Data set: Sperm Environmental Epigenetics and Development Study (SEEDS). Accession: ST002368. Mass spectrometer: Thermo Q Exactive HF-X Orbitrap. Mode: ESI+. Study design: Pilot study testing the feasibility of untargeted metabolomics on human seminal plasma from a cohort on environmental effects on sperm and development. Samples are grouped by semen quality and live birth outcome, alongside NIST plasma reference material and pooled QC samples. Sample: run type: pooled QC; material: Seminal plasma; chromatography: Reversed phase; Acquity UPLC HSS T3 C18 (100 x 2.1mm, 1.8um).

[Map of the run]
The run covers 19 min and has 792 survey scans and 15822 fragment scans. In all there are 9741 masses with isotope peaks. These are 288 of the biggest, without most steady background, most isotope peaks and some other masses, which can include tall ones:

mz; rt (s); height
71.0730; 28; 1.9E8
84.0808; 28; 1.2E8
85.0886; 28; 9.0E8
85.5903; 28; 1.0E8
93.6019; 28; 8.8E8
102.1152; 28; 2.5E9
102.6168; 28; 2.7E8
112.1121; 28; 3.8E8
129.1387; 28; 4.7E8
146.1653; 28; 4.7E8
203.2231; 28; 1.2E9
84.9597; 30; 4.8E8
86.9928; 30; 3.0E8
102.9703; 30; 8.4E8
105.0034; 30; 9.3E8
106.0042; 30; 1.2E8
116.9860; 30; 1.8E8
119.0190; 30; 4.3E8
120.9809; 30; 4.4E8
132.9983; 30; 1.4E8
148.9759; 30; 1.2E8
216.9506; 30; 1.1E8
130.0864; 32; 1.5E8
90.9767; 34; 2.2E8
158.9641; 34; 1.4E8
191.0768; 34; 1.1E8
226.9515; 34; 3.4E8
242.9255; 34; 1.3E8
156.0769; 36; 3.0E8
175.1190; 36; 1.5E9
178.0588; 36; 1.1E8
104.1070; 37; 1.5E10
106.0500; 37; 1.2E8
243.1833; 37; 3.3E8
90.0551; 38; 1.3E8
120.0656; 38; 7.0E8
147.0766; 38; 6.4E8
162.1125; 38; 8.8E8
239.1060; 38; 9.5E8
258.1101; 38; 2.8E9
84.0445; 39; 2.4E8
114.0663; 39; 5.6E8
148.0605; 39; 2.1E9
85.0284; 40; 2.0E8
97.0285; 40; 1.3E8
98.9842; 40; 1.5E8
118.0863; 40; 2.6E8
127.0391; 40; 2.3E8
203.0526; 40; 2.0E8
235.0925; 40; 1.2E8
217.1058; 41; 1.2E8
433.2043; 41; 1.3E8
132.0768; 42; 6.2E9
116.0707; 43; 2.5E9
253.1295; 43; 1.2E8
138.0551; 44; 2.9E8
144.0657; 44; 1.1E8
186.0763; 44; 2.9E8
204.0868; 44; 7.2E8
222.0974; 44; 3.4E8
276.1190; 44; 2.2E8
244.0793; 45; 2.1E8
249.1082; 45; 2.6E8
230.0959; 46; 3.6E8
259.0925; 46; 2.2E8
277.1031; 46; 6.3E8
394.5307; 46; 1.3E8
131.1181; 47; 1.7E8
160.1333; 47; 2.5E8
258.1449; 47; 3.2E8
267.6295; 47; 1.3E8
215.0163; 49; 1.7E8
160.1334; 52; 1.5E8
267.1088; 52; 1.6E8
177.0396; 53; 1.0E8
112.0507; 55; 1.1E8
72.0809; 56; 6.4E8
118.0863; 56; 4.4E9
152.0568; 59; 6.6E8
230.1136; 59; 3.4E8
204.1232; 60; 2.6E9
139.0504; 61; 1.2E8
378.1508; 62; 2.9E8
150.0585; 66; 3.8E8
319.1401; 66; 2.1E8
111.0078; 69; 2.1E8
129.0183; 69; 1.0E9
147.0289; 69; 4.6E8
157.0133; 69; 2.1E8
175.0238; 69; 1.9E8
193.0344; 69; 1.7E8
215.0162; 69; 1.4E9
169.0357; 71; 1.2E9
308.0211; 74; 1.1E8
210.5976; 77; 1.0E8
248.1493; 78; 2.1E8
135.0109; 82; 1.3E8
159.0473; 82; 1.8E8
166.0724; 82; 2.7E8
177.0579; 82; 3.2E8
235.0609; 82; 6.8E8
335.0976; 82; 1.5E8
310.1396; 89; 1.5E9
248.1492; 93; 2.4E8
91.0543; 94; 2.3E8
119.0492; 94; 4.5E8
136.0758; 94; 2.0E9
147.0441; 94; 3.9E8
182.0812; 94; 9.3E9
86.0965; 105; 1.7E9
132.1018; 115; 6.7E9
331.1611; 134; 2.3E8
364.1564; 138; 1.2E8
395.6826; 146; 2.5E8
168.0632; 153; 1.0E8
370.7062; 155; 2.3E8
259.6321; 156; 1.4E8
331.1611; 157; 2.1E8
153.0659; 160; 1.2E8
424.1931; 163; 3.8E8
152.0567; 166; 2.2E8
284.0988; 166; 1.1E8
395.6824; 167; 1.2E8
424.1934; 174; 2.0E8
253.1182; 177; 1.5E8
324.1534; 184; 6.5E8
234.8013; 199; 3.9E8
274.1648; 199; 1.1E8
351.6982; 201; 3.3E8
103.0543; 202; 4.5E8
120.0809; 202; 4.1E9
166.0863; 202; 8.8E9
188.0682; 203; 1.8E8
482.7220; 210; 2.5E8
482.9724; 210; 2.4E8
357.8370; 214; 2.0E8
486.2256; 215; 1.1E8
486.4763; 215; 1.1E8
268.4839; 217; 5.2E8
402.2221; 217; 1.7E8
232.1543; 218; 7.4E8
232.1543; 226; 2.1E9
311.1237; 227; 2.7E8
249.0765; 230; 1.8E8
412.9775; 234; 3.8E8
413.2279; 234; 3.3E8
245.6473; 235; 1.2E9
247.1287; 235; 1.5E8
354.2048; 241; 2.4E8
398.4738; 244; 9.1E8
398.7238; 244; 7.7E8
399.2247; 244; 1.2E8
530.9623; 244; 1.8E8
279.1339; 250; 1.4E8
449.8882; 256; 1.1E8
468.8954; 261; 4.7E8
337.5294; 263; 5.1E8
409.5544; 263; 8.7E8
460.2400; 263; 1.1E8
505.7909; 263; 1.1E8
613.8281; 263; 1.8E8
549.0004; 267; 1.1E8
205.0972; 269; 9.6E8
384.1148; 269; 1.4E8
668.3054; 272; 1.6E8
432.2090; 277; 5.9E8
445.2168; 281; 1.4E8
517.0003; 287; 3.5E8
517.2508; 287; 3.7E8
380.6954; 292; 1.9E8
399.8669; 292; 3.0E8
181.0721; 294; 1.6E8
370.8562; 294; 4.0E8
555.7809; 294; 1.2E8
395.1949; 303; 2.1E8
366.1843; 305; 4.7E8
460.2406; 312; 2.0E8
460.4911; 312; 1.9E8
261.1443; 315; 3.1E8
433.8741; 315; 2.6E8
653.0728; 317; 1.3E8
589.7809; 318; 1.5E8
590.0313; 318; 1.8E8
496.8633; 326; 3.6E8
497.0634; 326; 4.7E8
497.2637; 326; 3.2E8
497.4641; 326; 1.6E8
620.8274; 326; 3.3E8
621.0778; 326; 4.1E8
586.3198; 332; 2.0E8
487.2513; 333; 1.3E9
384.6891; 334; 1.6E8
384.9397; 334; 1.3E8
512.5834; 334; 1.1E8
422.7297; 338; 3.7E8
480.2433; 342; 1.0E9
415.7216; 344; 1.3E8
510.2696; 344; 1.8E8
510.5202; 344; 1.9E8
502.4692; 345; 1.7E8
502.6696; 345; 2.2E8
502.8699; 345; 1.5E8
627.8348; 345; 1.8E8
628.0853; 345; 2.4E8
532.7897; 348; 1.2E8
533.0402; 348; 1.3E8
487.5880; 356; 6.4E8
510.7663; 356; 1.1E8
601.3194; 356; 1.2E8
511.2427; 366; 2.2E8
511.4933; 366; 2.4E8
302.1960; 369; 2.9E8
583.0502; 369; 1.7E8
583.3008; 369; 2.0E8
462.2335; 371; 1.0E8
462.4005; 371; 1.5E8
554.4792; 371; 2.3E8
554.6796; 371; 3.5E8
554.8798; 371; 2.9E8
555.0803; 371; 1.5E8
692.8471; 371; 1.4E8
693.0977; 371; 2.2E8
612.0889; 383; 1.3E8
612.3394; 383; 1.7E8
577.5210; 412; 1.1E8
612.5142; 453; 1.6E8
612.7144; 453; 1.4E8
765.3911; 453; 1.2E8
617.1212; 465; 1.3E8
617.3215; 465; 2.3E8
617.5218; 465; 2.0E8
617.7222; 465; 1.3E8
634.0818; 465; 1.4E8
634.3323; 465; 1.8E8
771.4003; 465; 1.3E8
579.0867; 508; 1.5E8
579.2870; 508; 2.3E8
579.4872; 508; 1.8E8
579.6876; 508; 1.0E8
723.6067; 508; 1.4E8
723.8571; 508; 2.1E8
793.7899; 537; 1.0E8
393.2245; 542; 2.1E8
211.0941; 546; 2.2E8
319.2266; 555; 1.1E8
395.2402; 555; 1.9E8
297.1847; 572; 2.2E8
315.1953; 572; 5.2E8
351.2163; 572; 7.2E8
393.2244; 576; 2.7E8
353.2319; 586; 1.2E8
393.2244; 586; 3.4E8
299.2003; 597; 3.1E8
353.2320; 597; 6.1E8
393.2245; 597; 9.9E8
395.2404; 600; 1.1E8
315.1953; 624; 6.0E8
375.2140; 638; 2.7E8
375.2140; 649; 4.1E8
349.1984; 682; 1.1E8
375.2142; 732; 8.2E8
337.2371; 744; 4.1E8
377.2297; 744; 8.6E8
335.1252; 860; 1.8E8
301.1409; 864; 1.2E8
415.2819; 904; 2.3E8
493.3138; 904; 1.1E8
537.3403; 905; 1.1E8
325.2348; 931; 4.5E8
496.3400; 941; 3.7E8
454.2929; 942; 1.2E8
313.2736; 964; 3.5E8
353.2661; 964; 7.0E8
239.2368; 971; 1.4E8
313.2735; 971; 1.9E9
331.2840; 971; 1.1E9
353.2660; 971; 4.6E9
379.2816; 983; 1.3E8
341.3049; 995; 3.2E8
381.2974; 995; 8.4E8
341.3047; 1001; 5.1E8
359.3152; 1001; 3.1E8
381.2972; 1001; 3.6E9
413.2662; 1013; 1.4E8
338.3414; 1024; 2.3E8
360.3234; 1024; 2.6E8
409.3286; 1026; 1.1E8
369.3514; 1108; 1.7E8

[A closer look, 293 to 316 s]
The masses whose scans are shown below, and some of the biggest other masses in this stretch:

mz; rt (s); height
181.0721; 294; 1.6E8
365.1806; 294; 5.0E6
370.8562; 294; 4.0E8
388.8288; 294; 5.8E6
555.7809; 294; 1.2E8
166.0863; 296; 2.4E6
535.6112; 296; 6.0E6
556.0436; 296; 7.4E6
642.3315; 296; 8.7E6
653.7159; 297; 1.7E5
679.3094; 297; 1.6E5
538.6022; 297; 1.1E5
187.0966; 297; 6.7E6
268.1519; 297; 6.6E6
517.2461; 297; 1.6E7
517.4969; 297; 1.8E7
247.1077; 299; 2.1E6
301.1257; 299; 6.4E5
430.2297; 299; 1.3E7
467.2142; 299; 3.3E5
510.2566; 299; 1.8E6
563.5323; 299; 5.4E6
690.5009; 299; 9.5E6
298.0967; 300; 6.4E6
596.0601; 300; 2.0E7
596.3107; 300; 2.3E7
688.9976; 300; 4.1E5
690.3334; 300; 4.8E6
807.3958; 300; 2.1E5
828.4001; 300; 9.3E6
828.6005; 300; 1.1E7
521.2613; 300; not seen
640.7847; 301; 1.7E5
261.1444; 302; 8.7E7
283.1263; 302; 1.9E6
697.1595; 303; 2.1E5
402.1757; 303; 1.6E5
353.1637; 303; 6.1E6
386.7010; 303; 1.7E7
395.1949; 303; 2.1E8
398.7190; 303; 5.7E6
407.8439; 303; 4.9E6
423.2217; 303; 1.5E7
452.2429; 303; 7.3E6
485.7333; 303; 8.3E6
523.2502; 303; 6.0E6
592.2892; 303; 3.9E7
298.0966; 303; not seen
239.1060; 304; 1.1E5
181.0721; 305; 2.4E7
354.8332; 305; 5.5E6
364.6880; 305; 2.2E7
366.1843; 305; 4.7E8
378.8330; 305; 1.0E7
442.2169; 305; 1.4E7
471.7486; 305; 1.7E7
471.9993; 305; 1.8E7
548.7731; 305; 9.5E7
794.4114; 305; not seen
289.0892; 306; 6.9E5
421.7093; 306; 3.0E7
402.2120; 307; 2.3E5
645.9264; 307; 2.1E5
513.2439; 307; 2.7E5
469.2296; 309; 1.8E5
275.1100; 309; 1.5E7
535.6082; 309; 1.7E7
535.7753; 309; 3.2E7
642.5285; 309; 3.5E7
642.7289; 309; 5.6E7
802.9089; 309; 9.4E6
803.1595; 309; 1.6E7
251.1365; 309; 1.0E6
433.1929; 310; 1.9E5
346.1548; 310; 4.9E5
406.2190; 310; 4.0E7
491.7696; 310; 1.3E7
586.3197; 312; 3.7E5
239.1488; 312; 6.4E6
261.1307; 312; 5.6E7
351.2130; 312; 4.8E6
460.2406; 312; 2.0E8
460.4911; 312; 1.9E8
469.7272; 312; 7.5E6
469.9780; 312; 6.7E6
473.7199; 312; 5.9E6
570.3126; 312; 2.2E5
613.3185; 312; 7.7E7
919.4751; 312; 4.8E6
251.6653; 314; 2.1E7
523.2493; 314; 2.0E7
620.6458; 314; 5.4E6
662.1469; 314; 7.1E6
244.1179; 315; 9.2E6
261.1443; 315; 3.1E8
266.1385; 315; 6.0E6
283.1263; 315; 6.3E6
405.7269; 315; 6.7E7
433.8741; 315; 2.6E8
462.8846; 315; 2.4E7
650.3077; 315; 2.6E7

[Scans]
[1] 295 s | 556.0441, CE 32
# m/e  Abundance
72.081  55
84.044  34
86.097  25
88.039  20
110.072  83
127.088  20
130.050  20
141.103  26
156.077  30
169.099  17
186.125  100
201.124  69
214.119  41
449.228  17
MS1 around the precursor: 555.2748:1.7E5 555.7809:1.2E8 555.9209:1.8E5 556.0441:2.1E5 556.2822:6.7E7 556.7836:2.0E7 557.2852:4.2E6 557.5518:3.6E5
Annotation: By mass alone: 156.077 C6H10N3O2+, 141.103 C7H13N2O+, 130.050 C5H8NO3+, 110.072 C5H8N3+, 88.039 C3H6NO2+, 86.097 C5H12N+, 84.044 C4H6NO+, 72.081 C4H10N+. Often a marker: 110.072 (histidine immonium), 86.097 (leucine or isoleucine immonium), 84.044 (glutamate or glutamine fragment); isomers are possible. No confident formula. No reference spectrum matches. The spectrum may be mixed.

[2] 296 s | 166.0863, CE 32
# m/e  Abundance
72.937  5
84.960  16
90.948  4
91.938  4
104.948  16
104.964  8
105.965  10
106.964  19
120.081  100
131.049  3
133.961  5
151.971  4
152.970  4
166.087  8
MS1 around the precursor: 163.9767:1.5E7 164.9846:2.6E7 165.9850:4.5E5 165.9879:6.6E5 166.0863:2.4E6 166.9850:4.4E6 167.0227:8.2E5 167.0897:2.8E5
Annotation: The ion is C9H12NO2+. May be an in-source fragment. Estimated probability 1.00.
Peak assignments:
  166.087 = C9H12NO2+ precursor
  120.081 = C8H10N+

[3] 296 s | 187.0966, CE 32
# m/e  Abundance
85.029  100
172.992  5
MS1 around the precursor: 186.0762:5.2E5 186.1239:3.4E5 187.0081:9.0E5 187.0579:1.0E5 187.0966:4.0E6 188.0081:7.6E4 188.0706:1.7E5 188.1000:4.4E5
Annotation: The ion is C9H15O4+. Estimated probability 0.94.
Peak assignments:
  85.029 = C4H5O2+
Structure candidates for C9H14O4 [M+H]+, most likely first:
  (5-oxooxolan-3-yl) 3-methylbutanoate, CC(C)CC(=O)OC1COC(=O)C1: 0.18
  (5-oxooxolan-3-yl) 2-methylbutanoate, CCC(C)C(=O)OC1COC(=O)C1: 0.04
  (5-oxooxolan-3-yl) pentanoate, CCCCC(=O)OC1COC(=O)C1: 0.03
  not listed: 0.75

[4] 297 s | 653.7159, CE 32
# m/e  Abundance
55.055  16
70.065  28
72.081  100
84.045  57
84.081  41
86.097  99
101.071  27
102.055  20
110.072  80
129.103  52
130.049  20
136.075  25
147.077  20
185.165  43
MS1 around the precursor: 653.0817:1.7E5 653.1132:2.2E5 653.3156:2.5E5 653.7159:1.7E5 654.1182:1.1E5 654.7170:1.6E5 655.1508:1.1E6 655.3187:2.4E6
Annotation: By mass alone: 147.077 C5H11N2O3+, 129.103 C6H13N2O+, 110.072 C5H8N3+, 102.055 C4H8NO2+, 101.071 C4H9N2O+, 86.097 C5H12N+, 84.081 C5H10N+, 84.045 C4H6NO+, 72.081 C4H10N+, 70.065 C4H8N+, 55.055 C4H7+. Often a marker: 110.072 (histidine immonium), 86.097 (leucine or isoleucine immonium), 84.081 (lysine or pipecolate immonium); isomers are possible. No confident formula. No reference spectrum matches. The spectrum may be mixed.

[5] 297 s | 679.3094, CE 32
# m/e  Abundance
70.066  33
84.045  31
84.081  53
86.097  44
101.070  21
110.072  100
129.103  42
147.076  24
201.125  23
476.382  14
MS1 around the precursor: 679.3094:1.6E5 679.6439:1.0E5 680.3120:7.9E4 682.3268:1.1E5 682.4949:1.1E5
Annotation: By mass alone: 129.103 C6H13N2O+, 110.072 C5H8N3+, 86.097 C5H12N+, 84.081 C5H10N+, 84.045 C4H6NO+. Often a marker: 110.072 (histidine immonium), 86.097 (leucine or isoleucine immonium), 84.081 (lysine or pipecolate immonium); isomers are possible. No confident formula. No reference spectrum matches.

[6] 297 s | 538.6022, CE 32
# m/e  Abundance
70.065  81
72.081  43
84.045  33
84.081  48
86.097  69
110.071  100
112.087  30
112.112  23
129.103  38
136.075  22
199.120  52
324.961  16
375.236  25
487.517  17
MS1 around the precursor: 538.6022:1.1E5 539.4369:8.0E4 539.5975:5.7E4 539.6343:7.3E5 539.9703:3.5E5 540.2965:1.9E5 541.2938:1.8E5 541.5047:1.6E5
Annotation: By mass alone: 112.112 C7H14N+, 110.071 C5H8N3+, 86.097 C5H12N+, 84.081 C5H10N+, 72.081 C4H10N+, 70.065 C4H8N+. Often a marker: 110.071 (histidine immonium), 86.097 (leucine or isoleucine immonium), 84.081 (lysine or pipecolate immonium); isomers are possible. Candidate ion formulas, none certain: C35H76N3+, score 0.09. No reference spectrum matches.

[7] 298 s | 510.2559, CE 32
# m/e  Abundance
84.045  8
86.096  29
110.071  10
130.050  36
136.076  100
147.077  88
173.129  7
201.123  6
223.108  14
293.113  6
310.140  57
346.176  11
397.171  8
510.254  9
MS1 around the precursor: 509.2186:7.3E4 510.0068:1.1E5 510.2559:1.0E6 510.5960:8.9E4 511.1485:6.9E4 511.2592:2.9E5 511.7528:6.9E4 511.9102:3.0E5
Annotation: C23H36N5O8+; most likely C23H35N5O8 as [M+H]+. No structure assigned. Estimated probability 1.00. Likely class: Polypeptides.
Peak assignments:
  510.254 = C23H36N5O8+ precursor
  397.171 = C17H25N4O7+
  346.176 = C18H24N3O4+
  310.140 = C14H20N3O5+
  293.113 = C14H17N2O5+
  223.108 = C11H15N2O3+
  201.123 = C9H17N2O3+
  173.129 = C8H17N2O2+
  147.077 = C5H11N2O3+
  136.076 = C8H10NO+
  130.050 = C5H8NO3+
  110.071 = C5H8N3+
  86.096 = C5H12N+
  84.045 = C4H6NO+
Structure candidates for C23H35N5O8 [M+H]+, most likely first:
  CCC(C)C(N)C(=O)NC(CO)C(=O)NC(Cc1ccc(O)cc1)C(=O)NC(CCC(N)=O)C(=O)O (in silico): 0.13
  not listed: 0.87

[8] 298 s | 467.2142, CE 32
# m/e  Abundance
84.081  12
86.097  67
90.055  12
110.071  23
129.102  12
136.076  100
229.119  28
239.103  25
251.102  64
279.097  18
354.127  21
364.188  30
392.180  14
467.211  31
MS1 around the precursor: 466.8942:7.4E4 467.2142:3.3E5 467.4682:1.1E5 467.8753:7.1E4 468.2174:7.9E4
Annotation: C21H31N4O8+; most likely C21H30N4O8 as [M+H]+. No structure assigned. Estimated probability 1.00. Likely class: Polypeptides.
Peak assignments:
  467.211 = C21H31N4O8+ precursor
  364.188 = C18H26N3O5+
  279.097 = C13H15N2O5+
  251.102 = C12H15N2O4+
  239.103 = C11H15N2O4+
  229.119 = C10H17N2O4+
  136.076 = C8H10NO+
  129.102 = C6H13N2O+
  110.071 = C5H8N3+
  90.055 = C3H8NO2+
  86.097 = C5H12N+
  84.081 = C5H10N+

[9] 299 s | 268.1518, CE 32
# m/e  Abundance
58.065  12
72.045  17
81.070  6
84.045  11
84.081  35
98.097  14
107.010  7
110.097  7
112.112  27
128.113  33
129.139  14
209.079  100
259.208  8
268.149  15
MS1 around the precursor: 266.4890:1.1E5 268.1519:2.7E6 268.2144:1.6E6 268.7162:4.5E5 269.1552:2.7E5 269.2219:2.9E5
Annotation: C12H23NNaO4+; most likely C12H23NO4 as [M+Na]+. No structure assigned. A better scan would help confirm this. Estimated probability 0.90.
Peak assignments:
  268.149 = C12H23NNaO4+ precursor
  209.079 = C9H14NaO4+
  112.112 = C7H14N+
  110.097 = C7H12N+
  107.010 = C4H4NaO2+
  98.097 = C6H12N+
  84.081 = C5H10N+
  84.045 = C4H6NO+
  81.070 = C6H9+
  72.045 = C3H6NO+
  58.065 = C3H8N+

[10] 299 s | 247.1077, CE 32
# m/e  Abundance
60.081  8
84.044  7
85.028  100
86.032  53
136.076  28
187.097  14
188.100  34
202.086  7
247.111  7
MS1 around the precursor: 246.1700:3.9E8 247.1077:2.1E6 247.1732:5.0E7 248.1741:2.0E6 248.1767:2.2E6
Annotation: The ion is C13H15N2O3+. Estimated probability 0.96. Likely class: Carboxylic acids and derivatives.
Peak assignments:
  247.111 = C13H15N2O3+ precursor
  202.086 = C12H12NO2+
  136.076 = C8H10NO+
  85.028 = C4H5O2+
  84.044 = C4H6NO+
  60.081 = C3H10N+

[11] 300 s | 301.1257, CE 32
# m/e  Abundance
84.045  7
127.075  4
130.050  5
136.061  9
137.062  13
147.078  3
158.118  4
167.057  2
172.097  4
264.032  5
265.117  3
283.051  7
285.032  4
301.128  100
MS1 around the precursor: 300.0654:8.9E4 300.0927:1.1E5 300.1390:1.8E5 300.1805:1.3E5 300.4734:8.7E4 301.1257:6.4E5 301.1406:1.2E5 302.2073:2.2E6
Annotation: By mass alone: 158.118 C8H16NO2+, 130.050 C5H8NO3+, 127.075 C7H11O2+, 84.045 C4H6NO+. Often a marker: 84.045 (glutamate or glutamine fragment); isomers are possible. No confident formula. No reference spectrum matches.

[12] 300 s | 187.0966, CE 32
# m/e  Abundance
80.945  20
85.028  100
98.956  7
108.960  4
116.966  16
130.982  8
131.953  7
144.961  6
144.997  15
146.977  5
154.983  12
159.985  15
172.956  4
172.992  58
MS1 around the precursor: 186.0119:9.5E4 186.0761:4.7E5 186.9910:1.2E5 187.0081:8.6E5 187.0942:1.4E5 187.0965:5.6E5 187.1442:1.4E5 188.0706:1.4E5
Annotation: Ion formula probably C9H15O4+. Much of the strong signal is not assigned to this ion. The spectrum may be mixed.

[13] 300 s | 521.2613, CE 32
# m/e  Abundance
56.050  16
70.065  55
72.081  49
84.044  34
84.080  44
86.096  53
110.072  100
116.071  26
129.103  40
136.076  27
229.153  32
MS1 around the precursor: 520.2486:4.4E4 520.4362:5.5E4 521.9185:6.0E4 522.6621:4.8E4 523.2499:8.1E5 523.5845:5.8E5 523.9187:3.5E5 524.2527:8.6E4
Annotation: The ion is C25H37N4O8+. A better scan would help confirm this. Estimated probability 0.91.
Peak assignments:
  136.076 = C8H10NO+
  129.103 = C6H13N2O+
  116.071 = C5H10NO2+
  110.072 = C5H8N3+
  86.096 = C5H12N+
  84.080 = C5H10N+
  84.044 = C4H6NO+
  72.081 = C4H10N+
  70.065 = C4H8N+
  56.050 = C3H6N+

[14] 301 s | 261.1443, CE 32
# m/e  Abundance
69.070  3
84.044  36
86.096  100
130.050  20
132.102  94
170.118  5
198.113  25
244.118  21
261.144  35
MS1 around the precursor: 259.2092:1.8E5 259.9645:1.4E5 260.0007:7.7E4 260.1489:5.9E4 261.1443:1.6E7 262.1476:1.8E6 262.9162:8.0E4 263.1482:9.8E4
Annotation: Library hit: gamma-Glutamylleucine; C11H20N2O5; [M+H]+; CC(C)CC(N=C(O)CCC(N)C(=O)O)C(=O)O. Regioisomers cannot be ruled out by MS2. Belongs to Organic acids and derivatives / Carboxylic acids and derivatives.
Peak assignments:
  261.144 = C11H21N2O5+ precursor
  244.118 = C11H18NO5+
  198.113 = C10H16NO3+
  170.118 = C9H16NO2+
  132.102 = C6H14NO2+
  130.050 = C5H8NO3+
  86.096 = C5H12N+
  84.044 = C4H6NO+

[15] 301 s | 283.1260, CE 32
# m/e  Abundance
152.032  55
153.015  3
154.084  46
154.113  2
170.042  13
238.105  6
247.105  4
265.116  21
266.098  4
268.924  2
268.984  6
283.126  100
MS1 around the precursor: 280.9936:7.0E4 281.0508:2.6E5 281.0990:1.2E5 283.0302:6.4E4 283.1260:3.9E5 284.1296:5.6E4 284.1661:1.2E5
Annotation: Appears at about the same time as scan 14, and together they fit one molecule, C11H20N2O5, as [M+H]+ there and [M+Na]+ here. [M+Na]+ of C11H20N2O5; a weak lead is gamma-Glutamylleucine, CC(C)CC(NC(=O)CCC(N)C(=O)O)C(=O)O or something close to it. Estimated probability 0.54. Likely class: Carboxylic acids and derivatives.
Peak assignments:
  283.126 = C11H20N2NaO5+ precursor
  265.116 = C11H18N2NaO4+
  238.105 = C10H17NNaO4+
  170.042 = C5H9NNaO4+
  154.084 = C6H13NNaO2+
  152.032 = C5H7NNaO3+
Structure candidates for C11H20N2O5 [M+Na]+, most likely first:
  gamma-Glutamylleucine, CC(C)CC(NC(=O)CCC(N)C(=O)O)C(=O)O: 0.15
  gamma-Glu-Ile, CCC(C)C(NC(=O)CCC(N)C(=O)O)C(=O)O: 0.05
  not listed: 0.80

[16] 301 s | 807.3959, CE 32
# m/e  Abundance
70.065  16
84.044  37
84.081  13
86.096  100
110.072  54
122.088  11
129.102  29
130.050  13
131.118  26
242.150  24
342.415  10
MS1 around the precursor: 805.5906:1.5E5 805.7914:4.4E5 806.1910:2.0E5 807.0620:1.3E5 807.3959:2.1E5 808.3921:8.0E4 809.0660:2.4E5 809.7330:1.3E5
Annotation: By mass alone: 131.118 C6H15N2O+, 130.050 C5H8NO3+, 129.102 C6H13N2O+, 110.072 C5H8N3+, 86.096 C5H12N+, 84.081 C5H10N+, 84.044 C4H6NO+, 70.065 C4H8N+. Often a marker: 110.072 (histidine immonium), 86.096 (leucine or isoleucine immonium), 84.044 (glutamate or glutamine fragment); isomers are possible. No confident formula. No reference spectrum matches.

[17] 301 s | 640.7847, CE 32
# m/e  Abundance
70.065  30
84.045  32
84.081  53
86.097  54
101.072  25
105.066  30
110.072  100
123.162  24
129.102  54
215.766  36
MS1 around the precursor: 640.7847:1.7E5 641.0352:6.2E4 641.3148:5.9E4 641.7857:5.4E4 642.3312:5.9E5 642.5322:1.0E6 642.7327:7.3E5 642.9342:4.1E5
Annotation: By mass alone: 129.102 C6H13N2O+, 110.072 C5H8N3+, 105.066 C3H9N2O2+, 86.097 C5H12N+, 84.081 C5H10N+, 84.045 C4H6NO+, 70.065 C4H8N+. Often a marker: 110.072 (histidine immonium), 86.097 (leucine or isoleucine immonium), 84.081 (lysine or pipecolate immonium); isomers are possible. No confident formula. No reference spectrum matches.

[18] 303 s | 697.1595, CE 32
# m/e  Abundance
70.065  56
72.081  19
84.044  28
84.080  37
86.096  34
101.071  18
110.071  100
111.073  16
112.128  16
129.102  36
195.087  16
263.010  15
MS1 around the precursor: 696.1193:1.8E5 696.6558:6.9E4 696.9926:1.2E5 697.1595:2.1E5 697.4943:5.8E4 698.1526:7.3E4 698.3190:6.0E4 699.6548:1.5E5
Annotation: Ion formula probably C33H29ClF3N6O4S+. Estimated probability 0.51. The spectrum may be mixed.
Peak assignments:
  195.087 = C8H11N4O2+
  129.102 = C6H13N2O+
  110.071 = C5H8N3+
  101.071 = C4H9N2O+
  86.096 = C5H12N+
  84.080 = C5H10N+
  84.044 = C4H6NO+
  72.081 = C4H10N+
  70.065 = C4H8N+
Structure candidates for C33H28ClF3N6O4S [M+H]+, most likely first:
  Cc1cc(-c2cc(Cl)ccc2OCCn2c(C)nc3cc(C(F)(F)F)c(N4CCN(C)CC4)c(C#N)c3c2=O)c2scc(C(=O)O)c2n1: 0.13
  not listed: 0.87

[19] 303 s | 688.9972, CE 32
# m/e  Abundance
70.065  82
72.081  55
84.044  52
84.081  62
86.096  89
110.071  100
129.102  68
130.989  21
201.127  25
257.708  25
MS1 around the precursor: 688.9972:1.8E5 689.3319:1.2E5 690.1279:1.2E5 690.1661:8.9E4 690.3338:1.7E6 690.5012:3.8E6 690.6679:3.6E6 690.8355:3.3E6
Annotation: By mass alone: 129.102 C6H13N2O+, 110.071 C5H8N3+, 86.096 C5H12N+, 84.081 C5H10N+, 84.044 C4H6NO+, 72.081 C4H10N+, 70.065 C4H8N+. Often a marker: 110.071 (histidine immonium), 86.096 (leucine or isoleucine immonium), 84.081 (lysine or pipecolate immonium); isomers are possible. No confident formula. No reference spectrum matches. The spectrum may be mixed.

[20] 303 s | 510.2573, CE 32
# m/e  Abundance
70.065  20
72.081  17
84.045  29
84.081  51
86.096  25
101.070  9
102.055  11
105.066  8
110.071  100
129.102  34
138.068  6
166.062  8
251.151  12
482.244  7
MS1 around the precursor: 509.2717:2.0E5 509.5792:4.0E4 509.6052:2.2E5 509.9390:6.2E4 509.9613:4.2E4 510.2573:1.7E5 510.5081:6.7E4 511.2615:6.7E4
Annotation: C23H36N5O8+; most likely C23H35N5O8 as [M+H]+. No structure assigned. Estimated probability 0.93. Likely class: Polypeptides. A better scan would help confirm this. The spectrum may be mixed.
Peak assignments:
  251.151 = C12H19N4O2+
  166.062 = C7H8N3O2+
  129.102 = C6H13N2O+
  110.071 = C5H8N3+
  105.066 = C3H9N2O2+
  102.055 = C4H8NO2+
  101.070 = C4H9N2O+
  86.096 = C5H12N+
  84.081 = C5H10N+
  84.045 = C4H6NO+
  72.081 = C4H10N+
  70.065 = C4H8N+
Structure candidates for C23H35N5O8 [M+H]+, most likely first:
  CCC(C)C(N)C(=O)NC(CO)C(=O)NC(Cc1ccc(O)cc1)C(=O)NC(CCC(N)=O)C(=O)O (in silico): 0.12
  not listed: 0.88

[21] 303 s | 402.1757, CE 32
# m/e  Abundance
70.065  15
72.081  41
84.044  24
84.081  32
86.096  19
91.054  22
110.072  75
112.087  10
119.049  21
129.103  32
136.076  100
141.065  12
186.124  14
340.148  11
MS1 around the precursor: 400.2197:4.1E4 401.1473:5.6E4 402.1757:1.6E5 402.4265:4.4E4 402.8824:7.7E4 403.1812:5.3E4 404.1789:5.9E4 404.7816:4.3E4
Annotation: By mass alone: 136.076 C8H10NO+, 129.103 C6H13N2O+, 112.087 C5H10N3+, 110.072 C5H8N3+, 91.054 C7H7+, 86.096 C5H12N+, 84.081 C5H10N+, 84.044 C4H6NO+, 72.081 C4H10N+, 70.065 C4H8N+. Often a marker: 136.076 (tyrosine immonium), 110.072 (histidine immonium), 91.054 (benzyl or tropylium); isomers are possible. No confident formula. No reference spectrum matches.

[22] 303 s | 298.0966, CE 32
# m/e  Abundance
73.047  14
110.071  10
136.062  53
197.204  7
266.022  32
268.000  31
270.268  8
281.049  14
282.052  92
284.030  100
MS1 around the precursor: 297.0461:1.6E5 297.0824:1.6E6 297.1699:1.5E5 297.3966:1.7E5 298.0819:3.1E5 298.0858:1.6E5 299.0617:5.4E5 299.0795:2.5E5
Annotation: The ion is C11H16N5O3S+. Much of the strong signal is not assigned to this ion.

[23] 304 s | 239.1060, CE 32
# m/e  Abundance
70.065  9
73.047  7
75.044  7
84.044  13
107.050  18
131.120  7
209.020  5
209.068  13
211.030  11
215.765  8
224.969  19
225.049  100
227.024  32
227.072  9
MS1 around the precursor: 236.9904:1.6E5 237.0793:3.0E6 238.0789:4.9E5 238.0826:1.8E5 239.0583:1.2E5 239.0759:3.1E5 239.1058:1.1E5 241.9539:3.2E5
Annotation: Ion formula probably C8H19N2O4S+. The spectrum may be mixed.

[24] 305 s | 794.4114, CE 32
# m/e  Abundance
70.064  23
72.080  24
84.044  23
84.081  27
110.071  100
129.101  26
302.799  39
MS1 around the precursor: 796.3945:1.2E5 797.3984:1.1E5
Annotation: By mass alone: 110.071 C5H8N3+, 84.081 C5H10N+, 84.044 C4H6NO+. Often a marker: 110.071 (histidine immonium), 84.081 (lysine or pipecolate immonium), 84.044 (glutamate or glutamine fragment); isomers are possible. No confident formula. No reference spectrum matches.

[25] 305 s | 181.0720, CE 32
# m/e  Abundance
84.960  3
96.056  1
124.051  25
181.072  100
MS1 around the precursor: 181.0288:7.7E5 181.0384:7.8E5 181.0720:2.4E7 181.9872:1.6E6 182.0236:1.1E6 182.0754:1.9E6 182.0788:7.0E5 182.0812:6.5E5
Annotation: [M+H]+ of C7H8N4O2, probably Theophylline, Cn1c(=O)c2[nH]cnc2n(C)c1=O. Estimated probability 0.82. Likely class: Imidazopyrimidines.
Peak assignments:
  181.072 = C7H9N4O2+ precursor
  124.051 = C5H6N3O+
  96.056 = C4H6N3+
Structure candidates for C7H8N4O2 [M+H]+, most likely first:
  Theophylline, Cn1c(=O)c2[nH]cnc2n(C)c1=O: 0.82
  Paraxanthine, Cn1c(O)nc2ncn(C)c2c1=O: 0.04
  not listed: 0.14

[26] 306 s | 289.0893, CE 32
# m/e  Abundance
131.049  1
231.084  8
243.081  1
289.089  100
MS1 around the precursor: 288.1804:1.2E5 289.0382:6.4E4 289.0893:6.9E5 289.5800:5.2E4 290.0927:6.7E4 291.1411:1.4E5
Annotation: The ion is C10H18NaO8+. Estimated probability 0.94.
Peak assignments:
  289.089 = C10H18NaO8+ precursor
  231.084 = C8H16NaO6+
  131.049 = C9H7O+

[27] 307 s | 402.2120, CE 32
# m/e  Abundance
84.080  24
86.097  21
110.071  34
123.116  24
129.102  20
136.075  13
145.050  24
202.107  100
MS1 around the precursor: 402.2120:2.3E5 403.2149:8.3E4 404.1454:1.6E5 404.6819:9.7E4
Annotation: By mass alone: 145.050 C6H9O4+, 129.102 C6H13N2O+, 110.071 C5H8N3+, 86.097 C5H12N+, 84.080 C5H10N+. Often a marker: 110.071 (histidine immonium), 86.097 (leucine or isoleucine immonium), 84.080 (lysine or pipecolate immonium); isomers are possible. No confident formula. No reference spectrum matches.

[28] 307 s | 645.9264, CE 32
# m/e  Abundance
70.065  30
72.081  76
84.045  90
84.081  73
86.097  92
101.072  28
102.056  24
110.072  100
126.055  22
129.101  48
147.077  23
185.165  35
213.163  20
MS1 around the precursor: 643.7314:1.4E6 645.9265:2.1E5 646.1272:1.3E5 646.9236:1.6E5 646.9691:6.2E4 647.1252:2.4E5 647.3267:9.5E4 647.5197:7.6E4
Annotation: By mass alone: 126.055 C6H8NO2+, 86.097 C5H12N+, 84.081 C5H10N+, 84.045 C4H6NO+, 72.081 C4H10N+, 70.065 C4H8N+. Often a marker: 86.097 (leucine or isoleucine immonium), 84.081 (lysine or pipecolate immonium), 84.045 (glutamate or glutamine fragment); isomers are possible. No confident formula. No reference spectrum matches.

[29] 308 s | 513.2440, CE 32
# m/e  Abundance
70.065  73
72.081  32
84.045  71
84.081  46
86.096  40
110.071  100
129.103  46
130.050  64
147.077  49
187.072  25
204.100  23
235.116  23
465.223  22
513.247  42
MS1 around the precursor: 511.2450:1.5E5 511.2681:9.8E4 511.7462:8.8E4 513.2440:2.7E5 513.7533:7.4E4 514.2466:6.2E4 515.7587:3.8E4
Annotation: By mass alone: 147.077 C5H11N2O3+, 130.050 C5H8NO3+, 129.103 C6H13N2O+, 110.071 C5H8N3+, 86.096 C5H12N+, 84.081 C5H10N+, 84.045 C4H6NO+, 72.081 C4H10N+, 70.065 C4H8N+. Often a marker: 110.071 (histidine immonium), 86.096 (leucine or isoleucine immonium), 84.081 (lysine or pipecolate immonium); isomers are possible. No confident formula. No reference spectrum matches.

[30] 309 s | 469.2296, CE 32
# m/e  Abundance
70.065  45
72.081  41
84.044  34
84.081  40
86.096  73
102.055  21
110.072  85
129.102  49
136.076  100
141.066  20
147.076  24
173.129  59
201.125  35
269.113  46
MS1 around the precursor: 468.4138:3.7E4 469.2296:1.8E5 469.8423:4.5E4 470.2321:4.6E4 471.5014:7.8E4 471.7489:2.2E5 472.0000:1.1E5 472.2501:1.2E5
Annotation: C21H33N4O8+; most likely C21H32N4O8 as [M+H]+. No structure assigned. Estimated probability 0.97. Likely class: Polypeptides.
Peak assignments:
  269.113 = C12H17N2O5+
  201.125 = C9H17N2O3+
  173.129 = C8H17N2O2+
  147.076 = C5H11N2O3+
  141.066 = C6H9N2O2+
  136.076 = C8H10NO+
  129.102 = C6H13N2O+
  110.072 = C5H8N3+
  102.055 = C4H8NO2+
  86.096 = C5H12N+
  84.081 = C5H10N+
  84.044 = C4H6NO+
  72.081 = C4H10N+
  70.065 = C4H8N+

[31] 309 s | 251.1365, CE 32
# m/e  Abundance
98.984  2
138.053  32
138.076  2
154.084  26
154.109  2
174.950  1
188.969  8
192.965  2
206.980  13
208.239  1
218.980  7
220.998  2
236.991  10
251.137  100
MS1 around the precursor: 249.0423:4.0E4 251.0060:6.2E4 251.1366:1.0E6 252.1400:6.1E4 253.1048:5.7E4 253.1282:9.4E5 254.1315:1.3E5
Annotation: C11H20N2NaO3+; most likely C11H20N2O3 as [M+Na]+. No structure assigned. Estimated probability 0.91. Likely class: Carboxylic acids and derivatives. A better scan would help confirm this.
Peak assignments:
  251.137 = C11H20N2NaO3+ precursor
  154.084 = C6H13NNaO2+
  138.053 = C5H9NNaO2+

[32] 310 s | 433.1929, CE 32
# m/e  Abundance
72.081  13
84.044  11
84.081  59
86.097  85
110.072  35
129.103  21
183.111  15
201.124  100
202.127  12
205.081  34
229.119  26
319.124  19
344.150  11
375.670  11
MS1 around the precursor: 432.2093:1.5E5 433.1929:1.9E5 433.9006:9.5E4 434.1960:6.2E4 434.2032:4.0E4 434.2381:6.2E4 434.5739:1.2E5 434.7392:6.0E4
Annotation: C17H29N4O9+; most likely C17H28N4O9 as [M+H]+. No structure assigned. Estimated probability 0.93. Likely class: Polypeptides. A better scan would help confirm this. The spectrum may be mixed.
Peak assignments:
  319.124 = C11H19N4O7+
  205.081 = C7H13N2O5+
  201.124 = C9H17N2O3+
  129.103 = C6H13N2O+
  110.072 = C5H8N3+
  86.097 = C5H12N+
  84.081 = C5H10N+
  84.044 = C4H6NO+
  72.081 = C4H10N+

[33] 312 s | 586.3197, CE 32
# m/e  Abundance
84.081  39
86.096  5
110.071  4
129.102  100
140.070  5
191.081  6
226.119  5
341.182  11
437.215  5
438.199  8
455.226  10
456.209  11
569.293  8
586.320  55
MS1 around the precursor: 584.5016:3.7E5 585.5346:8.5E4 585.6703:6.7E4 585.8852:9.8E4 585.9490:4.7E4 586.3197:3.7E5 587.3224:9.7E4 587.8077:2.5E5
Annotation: C25H44N7O9+; most likely C25H43N7O9 as [M+H]+. No structure assigned. Estimated probability 0.98.
Peak assignments:
  586.320 = C25H44N7O9+ precursor
  569.293 = C25H41N6O9+
  456.209 = C19H30N5O8+
  438.199 = C19H28N5O7+
  437.215 = C19H29N6O6+
  226.119 = C10H16N3O3+
  191.081 = C10H11N2O2+
  140.070 = C7H10NO2+
  129.102 = C6H13N2O+
  110.071 = C5H8N3+
  86.096 = C5H12N+
  84.081 = C5H10N+

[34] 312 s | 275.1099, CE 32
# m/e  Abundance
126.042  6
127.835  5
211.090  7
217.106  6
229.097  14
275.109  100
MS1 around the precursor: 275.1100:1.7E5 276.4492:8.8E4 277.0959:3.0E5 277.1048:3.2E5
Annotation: Ion formula probably C10H20NaO7+. A better scan would help confirm this.

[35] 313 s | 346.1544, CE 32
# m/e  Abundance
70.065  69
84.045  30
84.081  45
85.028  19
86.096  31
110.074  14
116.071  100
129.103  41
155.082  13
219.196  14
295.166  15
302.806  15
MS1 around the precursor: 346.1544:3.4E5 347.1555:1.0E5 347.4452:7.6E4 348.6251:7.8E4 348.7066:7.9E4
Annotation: By mass alone: 155.082 C7H11N2O2+, 129.103 C6H13N2O+, 116.071 C5H10NO2+, 86.096 C5H12N+, 85.028 C4H5O2+, 84.081 C5H10N+, 84.045 C4H6NO+, 70.065 C4H8N+. Often a marker: 86.096 (leucine or isoleucine immonium), 84.081 (lysine or pipecolate immonium), 84.045 (glutamate or glutamine fragment); isomers are possible. Candidate ion formulas, none certain: C21H20N3O2+, score 0.22; C13H24N5O4S+, score 0.10. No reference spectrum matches.

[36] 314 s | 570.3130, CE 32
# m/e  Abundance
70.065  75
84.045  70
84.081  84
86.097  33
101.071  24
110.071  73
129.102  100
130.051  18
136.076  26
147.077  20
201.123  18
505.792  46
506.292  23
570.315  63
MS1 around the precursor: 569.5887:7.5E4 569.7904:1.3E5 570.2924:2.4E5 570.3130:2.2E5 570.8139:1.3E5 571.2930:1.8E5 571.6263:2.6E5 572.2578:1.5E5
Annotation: By mass alone: 147.077 C5H11N2O3+, 136.076 C8H10NO+, 129.102 C6H13N2O+, 110.071 C5H8N3+, 101.071 C4H9N2O+, 86.097 C5H12N+, 84.081 C5H10N+, 84.045 C4H6NO+, 70.065 C4H8N+. Often a marker: 136.076 (tyrosine immonium), 110.071 (histidine immonium), 86.097 (leucine or isoleucine immonium); isomers are possible. No confident formula. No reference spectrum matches. The spectrum may be mixed.

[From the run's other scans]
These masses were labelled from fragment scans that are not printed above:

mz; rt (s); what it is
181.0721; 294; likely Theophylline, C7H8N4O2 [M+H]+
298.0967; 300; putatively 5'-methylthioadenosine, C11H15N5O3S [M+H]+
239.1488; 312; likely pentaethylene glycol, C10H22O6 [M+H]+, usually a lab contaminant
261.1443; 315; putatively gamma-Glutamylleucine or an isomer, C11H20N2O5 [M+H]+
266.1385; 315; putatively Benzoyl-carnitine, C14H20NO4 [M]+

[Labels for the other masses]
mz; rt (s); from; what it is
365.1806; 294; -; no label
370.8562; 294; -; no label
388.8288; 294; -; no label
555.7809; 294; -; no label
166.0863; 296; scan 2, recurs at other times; C9H12NO2+ (perhaps background, or a peak's tail)
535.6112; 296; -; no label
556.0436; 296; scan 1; no label
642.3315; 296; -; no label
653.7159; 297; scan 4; no label
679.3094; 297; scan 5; no label
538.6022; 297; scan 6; no label
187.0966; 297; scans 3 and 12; C9H15O4+
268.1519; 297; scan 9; probably C12H23NO4 [M+Na]+
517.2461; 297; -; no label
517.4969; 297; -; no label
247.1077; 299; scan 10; C13H15N2O3+
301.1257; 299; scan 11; no label
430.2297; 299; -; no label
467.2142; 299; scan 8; probably C21H30N4O8 [M+H]+
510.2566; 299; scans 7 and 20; probably C23H35N5O8 [M+H]+
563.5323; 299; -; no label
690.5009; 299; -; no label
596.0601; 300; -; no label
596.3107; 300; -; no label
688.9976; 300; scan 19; no label
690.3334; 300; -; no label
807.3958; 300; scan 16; no label
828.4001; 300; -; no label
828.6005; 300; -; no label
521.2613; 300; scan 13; probably C25H37N4O8+ (not in the survey scan, so doubtful)
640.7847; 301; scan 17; no label
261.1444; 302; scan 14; putatively gamma-Glutamylleucine or an isomer, C11H20N2O5 [M+H]+
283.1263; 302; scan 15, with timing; probably [M+Na]+ of the molecule that gives 261.1444 (putatively gamma-Glutamylleucine or an isomer)
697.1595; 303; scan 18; tentatively C33H29ClF3N6O4S+ (the spectrum may be mixed)
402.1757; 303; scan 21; no label
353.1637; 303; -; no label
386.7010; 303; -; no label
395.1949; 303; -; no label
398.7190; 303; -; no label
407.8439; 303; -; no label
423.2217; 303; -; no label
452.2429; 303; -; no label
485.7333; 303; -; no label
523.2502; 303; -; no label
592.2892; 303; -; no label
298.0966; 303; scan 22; probably C11H16N5O3S+ (the spectrum may be mixed) (not in the survey scan, so doubtful)
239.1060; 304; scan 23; tentatively C8H19N2O4S+ (the spectrum may be mixed)
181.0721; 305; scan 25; likely Theophylline, C7H8N4O2 [M+H]+
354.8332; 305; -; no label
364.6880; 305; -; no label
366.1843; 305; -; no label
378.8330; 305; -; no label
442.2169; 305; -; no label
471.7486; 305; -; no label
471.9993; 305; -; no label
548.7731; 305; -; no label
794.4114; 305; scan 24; no label
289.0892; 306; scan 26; C10H18NaO8+
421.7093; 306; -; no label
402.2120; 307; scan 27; no label
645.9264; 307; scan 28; no label
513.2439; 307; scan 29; no label
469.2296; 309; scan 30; probably C21H32N4O8 [M+H]+
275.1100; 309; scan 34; tentatively C10H20NaO7+
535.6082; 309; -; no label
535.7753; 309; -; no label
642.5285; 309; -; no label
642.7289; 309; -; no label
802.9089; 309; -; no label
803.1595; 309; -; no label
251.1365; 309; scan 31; probably C11H20N2O3 [M+Na]+
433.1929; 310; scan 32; probably C17H28N4O9 [M+H]+ (the spectrum may be mixed)
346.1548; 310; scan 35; no label
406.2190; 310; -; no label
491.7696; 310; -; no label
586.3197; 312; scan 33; probably C25H43N7O9 [M+H]+
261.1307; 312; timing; probably [M+Na]+ of the molecule that gives 239.1488 (likely pentaethylene glycol), usually a lab contaminant
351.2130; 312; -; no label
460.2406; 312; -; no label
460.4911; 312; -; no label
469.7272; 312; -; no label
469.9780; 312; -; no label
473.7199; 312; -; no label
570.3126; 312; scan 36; no label
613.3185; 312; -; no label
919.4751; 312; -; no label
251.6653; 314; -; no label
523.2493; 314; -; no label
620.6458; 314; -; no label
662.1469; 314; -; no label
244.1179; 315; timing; probably [M+H-NH3]+ of the molecule that gives 261.1443 (putatively gamma-Glutamylleucine or an isomer)
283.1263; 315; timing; probably [M+Na]+ of the molecule that gives 261.1443 (putatively gamma-Glutamylleucine or an isomer)
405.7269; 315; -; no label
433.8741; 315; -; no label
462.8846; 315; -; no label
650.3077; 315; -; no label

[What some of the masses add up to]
- At 302 s, 2 masses probably come from one molecule, putatively gamma-Glutamylleucine or an isomer (C11H20N2O5): 261.1444 [M+H]+ and 283.1263 [M+Na]+.
- At 312 s, 2 masses probably come from one molecule, likely pentaethylene glycol (C10H22O6), usually a lab contaminant: 239.1488 [M+H]+ and 261.1307 [M+Na]+.
- At 315 s, 3 masses probably come from one molecule, putatively gamma-Glutamylleucine or an isomer (C11H20N2O5): 261.1443 [M+H]+, 283.1263 [M+Na]+ and 244.1179 [M+H-NH3]+.